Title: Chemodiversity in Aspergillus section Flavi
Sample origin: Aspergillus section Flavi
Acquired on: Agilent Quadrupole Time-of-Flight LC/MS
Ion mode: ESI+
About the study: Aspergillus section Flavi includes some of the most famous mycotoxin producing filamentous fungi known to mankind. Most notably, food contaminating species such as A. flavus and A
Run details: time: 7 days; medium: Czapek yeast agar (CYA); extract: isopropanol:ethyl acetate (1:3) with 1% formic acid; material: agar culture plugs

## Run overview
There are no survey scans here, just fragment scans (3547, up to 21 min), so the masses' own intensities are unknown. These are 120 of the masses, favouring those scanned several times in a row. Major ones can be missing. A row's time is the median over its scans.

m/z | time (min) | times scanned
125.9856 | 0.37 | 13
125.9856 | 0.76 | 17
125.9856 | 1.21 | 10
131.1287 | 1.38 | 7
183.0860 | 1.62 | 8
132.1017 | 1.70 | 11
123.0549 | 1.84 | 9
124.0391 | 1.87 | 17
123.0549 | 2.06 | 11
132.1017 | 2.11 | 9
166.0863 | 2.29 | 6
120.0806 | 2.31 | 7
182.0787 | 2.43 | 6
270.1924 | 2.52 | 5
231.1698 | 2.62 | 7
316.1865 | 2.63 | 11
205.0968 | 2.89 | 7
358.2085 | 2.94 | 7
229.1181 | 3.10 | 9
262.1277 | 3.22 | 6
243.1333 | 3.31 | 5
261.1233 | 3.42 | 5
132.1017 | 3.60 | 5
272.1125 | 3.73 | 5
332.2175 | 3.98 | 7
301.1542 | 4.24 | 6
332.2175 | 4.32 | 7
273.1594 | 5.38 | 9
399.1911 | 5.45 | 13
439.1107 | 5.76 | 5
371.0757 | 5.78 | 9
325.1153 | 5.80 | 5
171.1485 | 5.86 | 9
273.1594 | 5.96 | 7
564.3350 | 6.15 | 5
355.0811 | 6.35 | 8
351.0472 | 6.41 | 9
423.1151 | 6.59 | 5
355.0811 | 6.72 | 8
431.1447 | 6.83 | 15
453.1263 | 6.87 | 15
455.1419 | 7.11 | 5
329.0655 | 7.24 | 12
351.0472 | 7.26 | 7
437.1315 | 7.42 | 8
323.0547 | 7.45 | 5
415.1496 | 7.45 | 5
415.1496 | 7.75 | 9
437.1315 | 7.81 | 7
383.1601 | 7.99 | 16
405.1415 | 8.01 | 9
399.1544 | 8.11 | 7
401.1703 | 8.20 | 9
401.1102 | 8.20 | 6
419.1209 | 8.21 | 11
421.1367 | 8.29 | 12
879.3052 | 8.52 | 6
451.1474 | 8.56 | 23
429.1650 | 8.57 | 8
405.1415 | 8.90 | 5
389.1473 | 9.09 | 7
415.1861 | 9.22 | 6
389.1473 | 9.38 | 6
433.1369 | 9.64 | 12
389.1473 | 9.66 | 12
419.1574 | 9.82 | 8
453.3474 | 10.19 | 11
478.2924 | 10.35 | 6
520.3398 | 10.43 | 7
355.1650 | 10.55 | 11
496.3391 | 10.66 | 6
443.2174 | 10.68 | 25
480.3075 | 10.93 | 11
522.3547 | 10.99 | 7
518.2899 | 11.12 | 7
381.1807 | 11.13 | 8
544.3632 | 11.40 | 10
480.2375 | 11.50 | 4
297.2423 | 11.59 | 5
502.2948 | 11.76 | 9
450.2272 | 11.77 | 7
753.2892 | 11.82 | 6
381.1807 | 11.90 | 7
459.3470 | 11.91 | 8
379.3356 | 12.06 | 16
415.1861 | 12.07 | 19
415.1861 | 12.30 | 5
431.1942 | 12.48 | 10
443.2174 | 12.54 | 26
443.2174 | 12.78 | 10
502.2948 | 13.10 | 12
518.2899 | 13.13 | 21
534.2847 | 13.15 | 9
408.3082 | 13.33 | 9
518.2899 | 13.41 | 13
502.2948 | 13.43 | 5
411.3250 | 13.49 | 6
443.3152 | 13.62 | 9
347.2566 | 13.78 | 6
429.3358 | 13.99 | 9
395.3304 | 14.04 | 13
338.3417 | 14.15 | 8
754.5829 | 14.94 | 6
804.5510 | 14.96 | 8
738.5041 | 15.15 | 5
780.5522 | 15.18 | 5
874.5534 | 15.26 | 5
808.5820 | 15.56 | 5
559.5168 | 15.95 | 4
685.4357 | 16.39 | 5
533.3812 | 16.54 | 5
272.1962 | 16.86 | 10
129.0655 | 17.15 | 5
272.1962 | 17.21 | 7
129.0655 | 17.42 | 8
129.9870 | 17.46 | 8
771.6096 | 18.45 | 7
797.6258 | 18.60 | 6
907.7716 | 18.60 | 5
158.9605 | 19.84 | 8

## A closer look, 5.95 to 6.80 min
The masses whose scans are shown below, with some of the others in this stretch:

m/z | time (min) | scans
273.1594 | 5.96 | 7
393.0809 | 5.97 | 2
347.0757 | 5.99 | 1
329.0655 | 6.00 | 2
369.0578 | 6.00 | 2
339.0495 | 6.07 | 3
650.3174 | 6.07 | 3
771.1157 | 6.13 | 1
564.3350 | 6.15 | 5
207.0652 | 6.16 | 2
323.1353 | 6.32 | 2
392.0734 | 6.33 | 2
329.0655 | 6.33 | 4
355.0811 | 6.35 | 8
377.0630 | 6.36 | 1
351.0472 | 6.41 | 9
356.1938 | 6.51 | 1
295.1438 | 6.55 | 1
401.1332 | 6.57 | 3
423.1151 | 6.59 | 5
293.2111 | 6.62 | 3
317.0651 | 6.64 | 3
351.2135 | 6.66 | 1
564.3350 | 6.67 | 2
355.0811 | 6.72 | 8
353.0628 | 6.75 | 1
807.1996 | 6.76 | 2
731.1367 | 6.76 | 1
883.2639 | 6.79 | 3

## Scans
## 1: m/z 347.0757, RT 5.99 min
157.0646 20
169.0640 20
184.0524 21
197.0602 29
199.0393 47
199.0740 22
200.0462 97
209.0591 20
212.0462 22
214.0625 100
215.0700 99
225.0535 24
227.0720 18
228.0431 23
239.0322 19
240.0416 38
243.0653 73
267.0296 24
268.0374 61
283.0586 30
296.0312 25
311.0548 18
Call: C17H15O8+; most likely C17H14O8 as [M+H]+. No structure assigned. Confidence 0.97.

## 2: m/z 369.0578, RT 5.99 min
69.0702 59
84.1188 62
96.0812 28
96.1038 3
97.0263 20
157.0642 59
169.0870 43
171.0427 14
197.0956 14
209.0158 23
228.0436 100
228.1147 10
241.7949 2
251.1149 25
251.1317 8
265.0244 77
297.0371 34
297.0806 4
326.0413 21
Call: Comes out with scan 1, and together they fit one molecule, C17H14O8, as [M+H]+ there and [M+Na]+ here. The ion is then C17H14NaO8+.

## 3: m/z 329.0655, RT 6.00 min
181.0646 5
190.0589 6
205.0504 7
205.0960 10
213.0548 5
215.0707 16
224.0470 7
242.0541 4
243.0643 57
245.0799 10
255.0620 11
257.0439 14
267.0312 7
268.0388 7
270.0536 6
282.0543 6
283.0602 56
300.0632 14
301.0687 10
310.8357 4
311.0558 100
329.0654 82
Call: C17H13O7+; most likely C17H12O7 as [M+H]+. No structure assigned. Confidence 0.90.
Candidates for C17H12O7 [M+H]+, with the chance of each:
aflatoxin G1, COc1cc2c(c3oc(=O)c4c(c13)CCOC4=O)C1C=COC1O2: 22%
Aflatoxin M1, COc1cc2c(c3oc(=O)c4c(c13)CCC4=O)C1(O)C=COC1O2: 21%
Aflatoxin Q1, COc1cc2c(c3oc(=O)c4c(c13)C(O)CC4=O)C1C=COC1O2: 16%
Aflatoxin B1 exo-8,9-epoxide, COc1cc2c(c3oc(=O)c4c(c13)CCC4=O)C1C(O2)OC2OC21: 5%
something else: 36%

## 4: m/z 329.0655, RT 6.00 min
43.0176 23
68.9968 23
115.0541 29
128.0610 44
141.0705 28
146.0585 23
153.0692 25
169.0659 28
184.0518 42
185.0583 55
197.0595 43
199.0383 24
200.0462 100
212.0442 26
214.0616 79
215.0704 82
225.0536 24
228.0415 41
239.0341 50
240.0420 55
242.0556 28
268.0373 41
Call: C17H13O7+; most likely C17H12O7 as [M+H]+. No structure assigned. Confidence 0.92.
Candidates for C17H12O7 [M+H]+, with the chance of each:
aflatoxin G1, COc1cc2c(c3oc(=O)c4c(c13)CCOC4=O)C1C=COC1O2: 24%
Aflatoxin M1, COc1cc2c(c3oc(=O)c4c(c13)CCC4=O)C1(O)C=COC1O2: 6%
something else: 70%

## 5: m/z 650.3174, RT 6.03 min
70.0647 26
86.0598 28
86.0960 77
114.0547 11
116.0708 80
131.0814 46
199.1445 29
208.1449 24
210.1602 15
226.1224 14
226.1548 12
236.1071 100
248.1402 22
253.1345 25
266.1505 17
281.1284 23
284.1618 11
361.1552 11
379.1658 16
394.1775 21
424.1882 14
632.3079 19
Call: Tentative formulas, best first: C34H44N5O8+ 0.11. Losses from the precursor: H2O to 632.3079. By mass alone: 131.0814 C5H11N2O2+, 116.0708 C5H10NO2+, 86.0960 C5H12N+, 86.0598 C4H8NO+, 70.0647 C4H8N+. Commonly read as 86.0960 (leucine or isoleucine immonium), 70.0647 (proline immonium), though other structures fit.

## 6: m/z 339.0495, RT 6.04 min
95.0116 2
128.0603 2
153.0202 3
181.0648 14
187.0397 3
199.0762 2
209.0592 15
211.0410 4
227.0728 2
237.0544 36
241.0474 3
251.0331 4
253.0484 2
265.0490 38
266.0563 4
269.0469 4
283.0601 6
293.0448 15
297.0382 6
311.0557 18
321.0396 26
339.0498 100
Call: C18H11O7+; most likely C18H10O7 as [M+H]+. No structure assigned. Confidence 0.96.
Candidates for C18H10O7 [M+H]+, with the chance of each:
O=C1c2cc(O)c(O)c(O)c2C(=O)c2c1cc1cc(O)ccc1c2O (in silico): 6%
Cc1cc2cc3c(c(O)c2c(=O)o1)C(=O)c1c(O)cc(O)cc1C3=O: 4%
O=C1C2=CC=CC(=O)C2(O)C(=O)c2c1cc1c(c2O)C2C=COC2O1: 4%
something else: 86%

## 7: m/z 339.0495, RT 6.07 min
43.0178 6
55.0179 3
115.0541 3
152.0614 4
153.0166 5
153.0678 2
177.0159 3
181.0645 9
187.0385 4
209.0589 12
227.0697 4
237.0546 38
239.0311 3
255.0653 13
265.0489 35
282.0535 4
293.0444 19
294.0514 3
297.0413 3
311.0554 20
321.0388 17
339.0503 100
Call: C18H11O7+; most likely C18H10O7 as [M+H]+. No structure assigned. Confidence 0.96.
Candidates for C18H10O7 [M+H]+, with the chance of each:
O=C1c2cc(O)c(O)c(O)c2C(=O)c2c1cc1cc(O)ccc1c2O (in silico): 6%
Cc1cc2cc3c(c(O)c2c(=O)o1)C(=O)c1c(O)cc(O)cc1C3=O: 4%
O=C1C2=CC=CC(=O)C2(O)C(=O)c2c1cc1c(c2O)C2C=COC2O1: 4%
something else: 86%

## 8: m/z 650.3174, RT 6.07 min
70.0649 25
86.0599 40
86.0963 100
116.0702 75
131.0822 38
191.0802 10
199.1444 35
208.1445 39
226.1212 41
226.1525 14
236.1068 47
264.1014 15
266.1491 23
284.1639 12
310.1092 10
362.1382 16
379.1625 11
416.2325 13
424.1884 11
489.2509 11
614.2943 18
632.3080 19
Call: Losses from the precursor: H2O to 632.3080, 2 H2O to 614.2943. By mass alone: 116.0702 C5H10NO2+, 86.0963 C5H12N+, 86.0599 C4H8NO+, 70.0649 C4H8N+. Commonly read as 86.0963 (leucine or isoleucine immonium), 70.0649 (proline immonium), though other structures fit.

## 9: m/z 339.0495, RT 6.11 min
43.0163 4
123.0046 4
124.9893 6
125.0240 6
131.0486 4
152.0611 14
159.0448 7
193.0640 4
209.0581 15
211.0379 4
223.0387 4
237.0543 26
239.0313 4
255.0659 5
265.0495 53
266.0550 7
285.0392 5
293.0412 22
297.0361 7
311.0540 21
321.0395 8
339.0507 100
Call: C18H11O7+; most likely C18H10O7 as [M+H]+. No structure assigned. Confidence 0.94.
Candidates for C18H10O7 [M+H]+, with the chance of each:
O=C1c2cc(O)c(O)c(O)c2C(=O)c2c1cc1cc(O)ccc1c2O (in silico): 6%
Cc1cc2cc3c(c(O)c2c(=O)o1)C(=O)c1c(O)cc(O)cc1C3=O: 4%
O=C1C2=CC=CC(=O)C2(O)C(=O)c2c1cc1c(c2O)C2C=COC2O1: 4%
something else: 86%

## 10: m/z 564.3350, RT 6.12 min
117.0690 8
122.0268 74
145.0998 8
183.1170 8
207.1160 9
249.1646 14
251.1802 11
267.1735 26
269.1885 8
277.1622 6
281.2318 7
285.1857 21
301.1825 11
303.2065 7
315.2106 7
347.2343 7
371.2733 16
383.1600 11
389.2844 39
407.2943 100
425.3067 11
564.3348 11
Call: Ion formula probably C31H50NO6S+. Confidence 0.57.

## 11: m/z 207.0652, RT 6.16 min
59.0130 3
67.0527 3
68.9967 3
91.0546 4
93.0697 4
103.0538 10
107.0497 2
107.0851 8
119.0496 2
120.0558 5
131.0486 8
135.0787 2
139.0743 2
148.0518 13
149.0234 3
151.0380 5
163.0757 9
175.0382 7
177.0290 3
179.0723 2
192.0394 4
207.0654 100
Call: C11H11O4+; most likely C11H10O4 as [M+H]+. No structure assigned. Confidence 0.91.
Candidates for C11H10O4 [M+H]+, with the chance of each:
COc1cc(=O)oc2cc(O)cc(C)c12: 7%
2H-1-Benzopyran-2-one, 8-hydroxy-4-methoxy-5-methyl-, COc1cc(=O)oc2c(O)ccc(C)c12: 3%
something else: 90%

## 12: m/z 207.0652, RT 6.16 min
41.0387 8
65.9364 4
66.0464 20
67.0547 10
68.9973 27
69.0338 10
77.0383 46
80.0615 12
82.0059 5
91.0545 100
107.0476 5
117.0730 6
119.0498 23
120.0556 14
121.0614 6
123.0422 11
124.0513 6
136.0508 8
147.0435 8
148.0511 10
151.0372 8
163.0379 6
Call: Fragments: 119.0498 C8H7O+, 91.0545 C7H7+, 77.0383 C6H5+, 68.9973 C3HO2+. Ion formula C11H11O4+; adduct and structure open. Confidence 1.00.

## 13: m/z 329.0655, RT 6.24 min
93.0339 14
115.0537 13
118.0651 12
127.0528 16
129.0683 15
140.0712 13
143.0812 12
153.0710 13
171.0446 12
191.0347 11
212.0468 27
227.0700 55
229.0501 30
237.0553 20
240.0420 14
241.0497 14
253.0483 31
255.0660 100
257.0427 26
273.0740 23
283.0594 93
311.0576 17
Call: Fragment formulas: 283.0594 C16H11O5+, 255.0660 C15H11O4+, 227.0700 C14H11O3+. C17H13O7+; most likely C17H12O7 as [M+H]+. No structure assigned. Confidence 1.00.
Candidates for C17H12O7 [M+H]+, with the chance of each:
Aflatoxin Q1, COc1cc2c(c3oc(=O)c4c(c13)C(O)CC4=O)C1C=COC1O2: 47%
Aflatoxin M1, COc1cc2c(c3oc(=O)c4c(c13)CCC4=O)C1(O)C=COC1O2: 10%
aflatoxin G1, COc1cc2c(c3oc(=O)c4c(c13)CCOC4=O)C1C=COC1O2: 8%
Aflatoxin B1 exo-8,9-epoxide, COc1cc2c(c3oc(=O)c4c(c13)CCC4=O)C1C(O2)OC2OC21: 5%
COc1cc2c(c3oc(=O)c4c(c13)C=CC4=O)C1CC(O)OC1O2 (in silico): 3%
something else: 27%

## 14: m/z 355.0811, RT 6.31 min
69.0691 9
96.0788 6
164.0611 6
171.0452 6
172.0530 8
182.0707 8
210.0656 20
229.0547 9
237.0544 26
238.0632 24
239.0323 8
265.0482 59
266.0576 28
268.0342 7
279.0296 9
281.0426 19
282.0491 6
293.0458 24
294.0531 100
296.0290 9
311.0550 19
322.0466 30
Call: C19H15O7+; most likely C19H14O7 as [M+H]+. No structure assigned. Confidence 0.93.

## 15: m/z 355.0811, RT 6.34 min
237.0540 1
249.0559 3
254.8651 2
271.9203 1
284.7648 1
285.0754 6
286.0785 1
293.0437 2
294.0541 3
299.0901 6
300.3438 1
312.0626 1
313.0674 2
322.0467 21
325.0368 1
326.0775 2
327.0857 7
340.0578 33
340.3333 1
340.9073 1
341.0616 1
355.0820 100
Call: Peaks explained: 327.0857 C18H15O6+, 299.0901 C17H15O5+, 293.0437 C17H9O5+, 285.0754 C16H13O5+. C19H15O7+; most likely C19H14O7 as [M+H]+. No structure assigned. Confidence 0.93.
Candidates for C19H14O7 [M+H]+, with the chance of each:
COc1c2c(c3oc4cccc(O)c4c(=O)c3c1OC)C1C=COC1O2: 16%
COc1ccc(O)c2c(=O)c3c(OC)c4c(cc3oc12)C1C=COC1O4: 7%
COc1cccc2oc3c4c(c(O)c(OC)c3c(=O)c12)OC1OC=CC41 (in silico): 6%
COc1c(O)ccc2oc3c4c(cc(OC)c3c(=O)c12)OC1OC=CC41 (in silico): 4%
something else: 67%

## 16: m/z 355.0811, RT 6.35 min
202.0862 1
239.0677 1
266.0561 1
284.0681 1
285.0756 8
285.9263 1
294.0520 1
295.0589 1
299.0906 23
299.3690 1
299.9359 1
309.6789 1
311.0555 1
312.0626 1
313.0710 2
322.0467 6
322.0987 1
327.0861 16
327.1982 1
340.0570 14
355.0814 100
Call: Assigned product ions: 327.0861 C18H15O6+, 299.0906 C17H15O5+. C19H15O7+; most likely C19H14O7 as [M+H]+. No structure assigned. Confidence 0.95.
Candidates for C19H14O7 [M+H]+, with the chance of each:
COc1cccc2oc3c4c(cc(OC)c3c(=O)c12)OC1OC2OC2C41: 18%
COc1cccc2oc3c4c(cc(OC)c3c(=O)c12)OC1OC=CC41O: 17%
COc1ccc(O)c2c(=O)c3c(OC)c4c(cc3oc12)C1C=COC1O4: 6%
something else: 59%

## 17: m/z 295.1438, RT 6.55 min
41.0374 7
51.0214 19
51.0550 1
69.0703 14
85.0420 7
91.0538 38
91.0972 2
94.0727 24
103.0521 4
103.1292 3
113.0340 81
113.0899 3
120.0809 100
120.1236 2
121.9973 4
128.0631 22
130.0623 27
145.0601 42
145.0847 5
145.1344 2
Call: Ion formula probably C18H19N2O2+. May be an in-source fragment. Confidence 0.84.

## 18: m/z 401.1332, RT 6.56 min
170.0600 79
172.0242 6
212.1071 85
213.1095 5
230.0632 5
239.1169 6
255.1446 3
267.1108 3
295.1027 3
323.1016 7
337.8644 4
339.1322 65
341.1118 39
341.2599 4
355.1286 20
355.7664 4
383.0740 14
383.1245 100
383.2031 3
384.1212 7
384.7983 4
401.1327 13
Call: Peaks explained: 383.1245 C20H19N2O6+, 212.1071 C14H14NO+, 170.0600 C11H8NO+. C20H21N2O7+; most likely C20H20N2O7 as [M+H]+. No structure assigned. Confidence 0.89.
Candidates for C20H20N2O7 [M+H]+, with the chance of each:
2-demethylsperadine F, CC(=O)C1(O)C(=O)N2C(C)(C)C3Cc4cccc5c4C4(OC1(O)C2(O)C34)C(=O)N5: 6%
Chrundudine H, CC1(O)OC23C(=O)OC45C(=O)Nc6cccc(c64)CC(C52)C(C)(C)N3C(=O)C1O: 6%
something else: 88%

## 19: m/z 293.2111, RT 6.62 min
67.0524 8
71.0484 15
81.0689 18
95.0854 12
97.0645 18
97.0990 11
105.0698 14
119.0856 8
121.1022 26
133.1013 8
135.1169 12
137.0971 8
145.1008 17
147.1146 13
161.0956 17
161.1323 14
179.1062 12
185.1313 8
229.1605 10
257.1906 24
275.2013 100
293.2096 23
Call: Ion formula C18H29O3+; adduct and structure open. Confidence 1.00.

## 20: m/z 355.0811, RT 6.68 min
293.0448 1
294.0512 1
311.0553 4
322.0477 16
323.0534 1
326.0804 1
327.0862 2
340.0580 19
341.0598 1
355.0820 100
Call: C19H15O7+; most likely C19H14O7 as [M+H]+. No structure assigned. Confidence 0.97.
Candidates for C19H14O7 [M+H]+, with the chance of each:
COc1c2c(c3oc4cccc(O)c4c(=O)c3c1OC)C1C=COC1O2: 16%
COc1ccc(O)c2c(=O)c3c(OC)c4c(cc3oc12)C1C=COC1O4: 7%
COc1cccc2oc3c4c(c(O)c(OC)c3c(=O)c12)OC1OC=CC41 (in silico): 6%
COc1c(O)ccc2oc3c4c(cc(OC)c3c(=O)c12)OC1OC=CC41 (in silico): 4%
something else: 67%

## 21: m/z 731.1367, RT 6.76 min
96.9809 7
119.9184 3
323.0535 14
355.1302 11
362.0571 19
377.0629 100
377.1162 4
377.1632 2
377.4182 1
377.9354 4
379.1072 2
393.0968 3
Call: Elutes with scan 20, and together they fit one molecule, C19H14O7, as [M+H]+ there and [2M+Na]+ here. That would make the ion C38H28NaO14+.

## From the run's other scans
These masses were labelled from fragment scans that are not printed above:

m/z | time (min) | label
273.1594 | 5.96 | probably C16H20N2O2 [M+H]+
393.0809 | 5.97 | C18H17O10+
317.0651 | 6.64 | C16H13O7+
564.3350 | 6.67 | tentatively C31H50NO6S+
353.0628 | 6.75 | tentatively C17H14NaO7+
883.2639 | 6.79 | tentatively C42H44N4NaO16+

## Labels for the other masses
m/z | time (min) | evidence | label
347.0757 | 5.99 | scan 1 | probably C17H14O8 [M+H]+
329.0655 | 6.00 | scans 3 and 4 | probably C17H12O7 [M+H]+
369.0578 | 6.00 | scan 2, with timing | probably [M+Na]+ of the molecule that gives 347.0757 (C17H14O8)
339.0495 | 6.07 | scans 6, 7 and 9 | probably C18H10O7 [M+H]+
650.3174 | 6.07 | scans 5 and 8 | unlabelled
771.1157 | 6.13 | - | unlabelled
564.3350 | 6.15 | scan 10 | tentatively C31H50NO6S+
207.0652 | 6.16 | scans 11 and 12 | probably C11H10O4 [M+H]+
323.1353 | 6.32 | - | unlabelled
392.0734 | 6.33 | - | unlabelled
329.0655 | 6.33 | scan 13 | probably C17H12O7 [M+H]+
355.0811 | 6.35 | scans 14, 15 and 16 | probably C19H14O7 [M+H]+
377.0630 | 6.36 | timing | probably [M+Na]+ of the molecule that gives 355.0811 (C19H14O7)
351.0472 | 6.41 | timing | probably [M+Na]+ of the molecule that gives 329.0655 (C17H12O7)
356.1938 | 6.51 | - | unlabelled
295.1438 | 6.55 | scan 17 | tentatively C18H19N2O2+
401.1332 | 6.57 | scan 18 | probably C20H20N2O7 [M+H]+
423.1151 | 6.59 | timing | probably [M+Na]+ of the molecule that gives 401.1332 (C20H20N2O7)
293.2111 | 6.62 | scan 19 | C18H29O3+
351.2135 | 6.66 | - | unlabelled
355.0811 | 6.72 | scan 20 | probably C19H14O7 [M+H]+
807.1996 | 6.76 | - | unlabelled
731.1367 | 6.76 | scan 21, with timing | probably [2M+Na]+ of the molecule that gives 355.0811 (C19H14O7)

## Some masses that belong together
- At 5.99 min, 2 masses probably come from one molecule, C17H14O8: 347.0757 [M+H]+ and 369.0578 [M+Na]+.
- At 6.33 min, 2 masses probably come from one molecule, C17H12O7: 329.0655 [M+H]+ and 351.0472 [M+Na]+.
- At 6.35 min, 2 masses probably come from one molecule, C19H14O7: 355.0811 [M+H]+ and 377.0630 [M+Na]+.
- At 6.57 min, 2 masses probably come from one molecule, C20H20N2O7: 401.1332 [M+H]+ and 423.1151 [M+Na]+.
- At 6.72 min, 2 masses probably come from one molecule, C19H14O7: 355.0811 [M+H]+ and 731.1367 [2M+Na]+.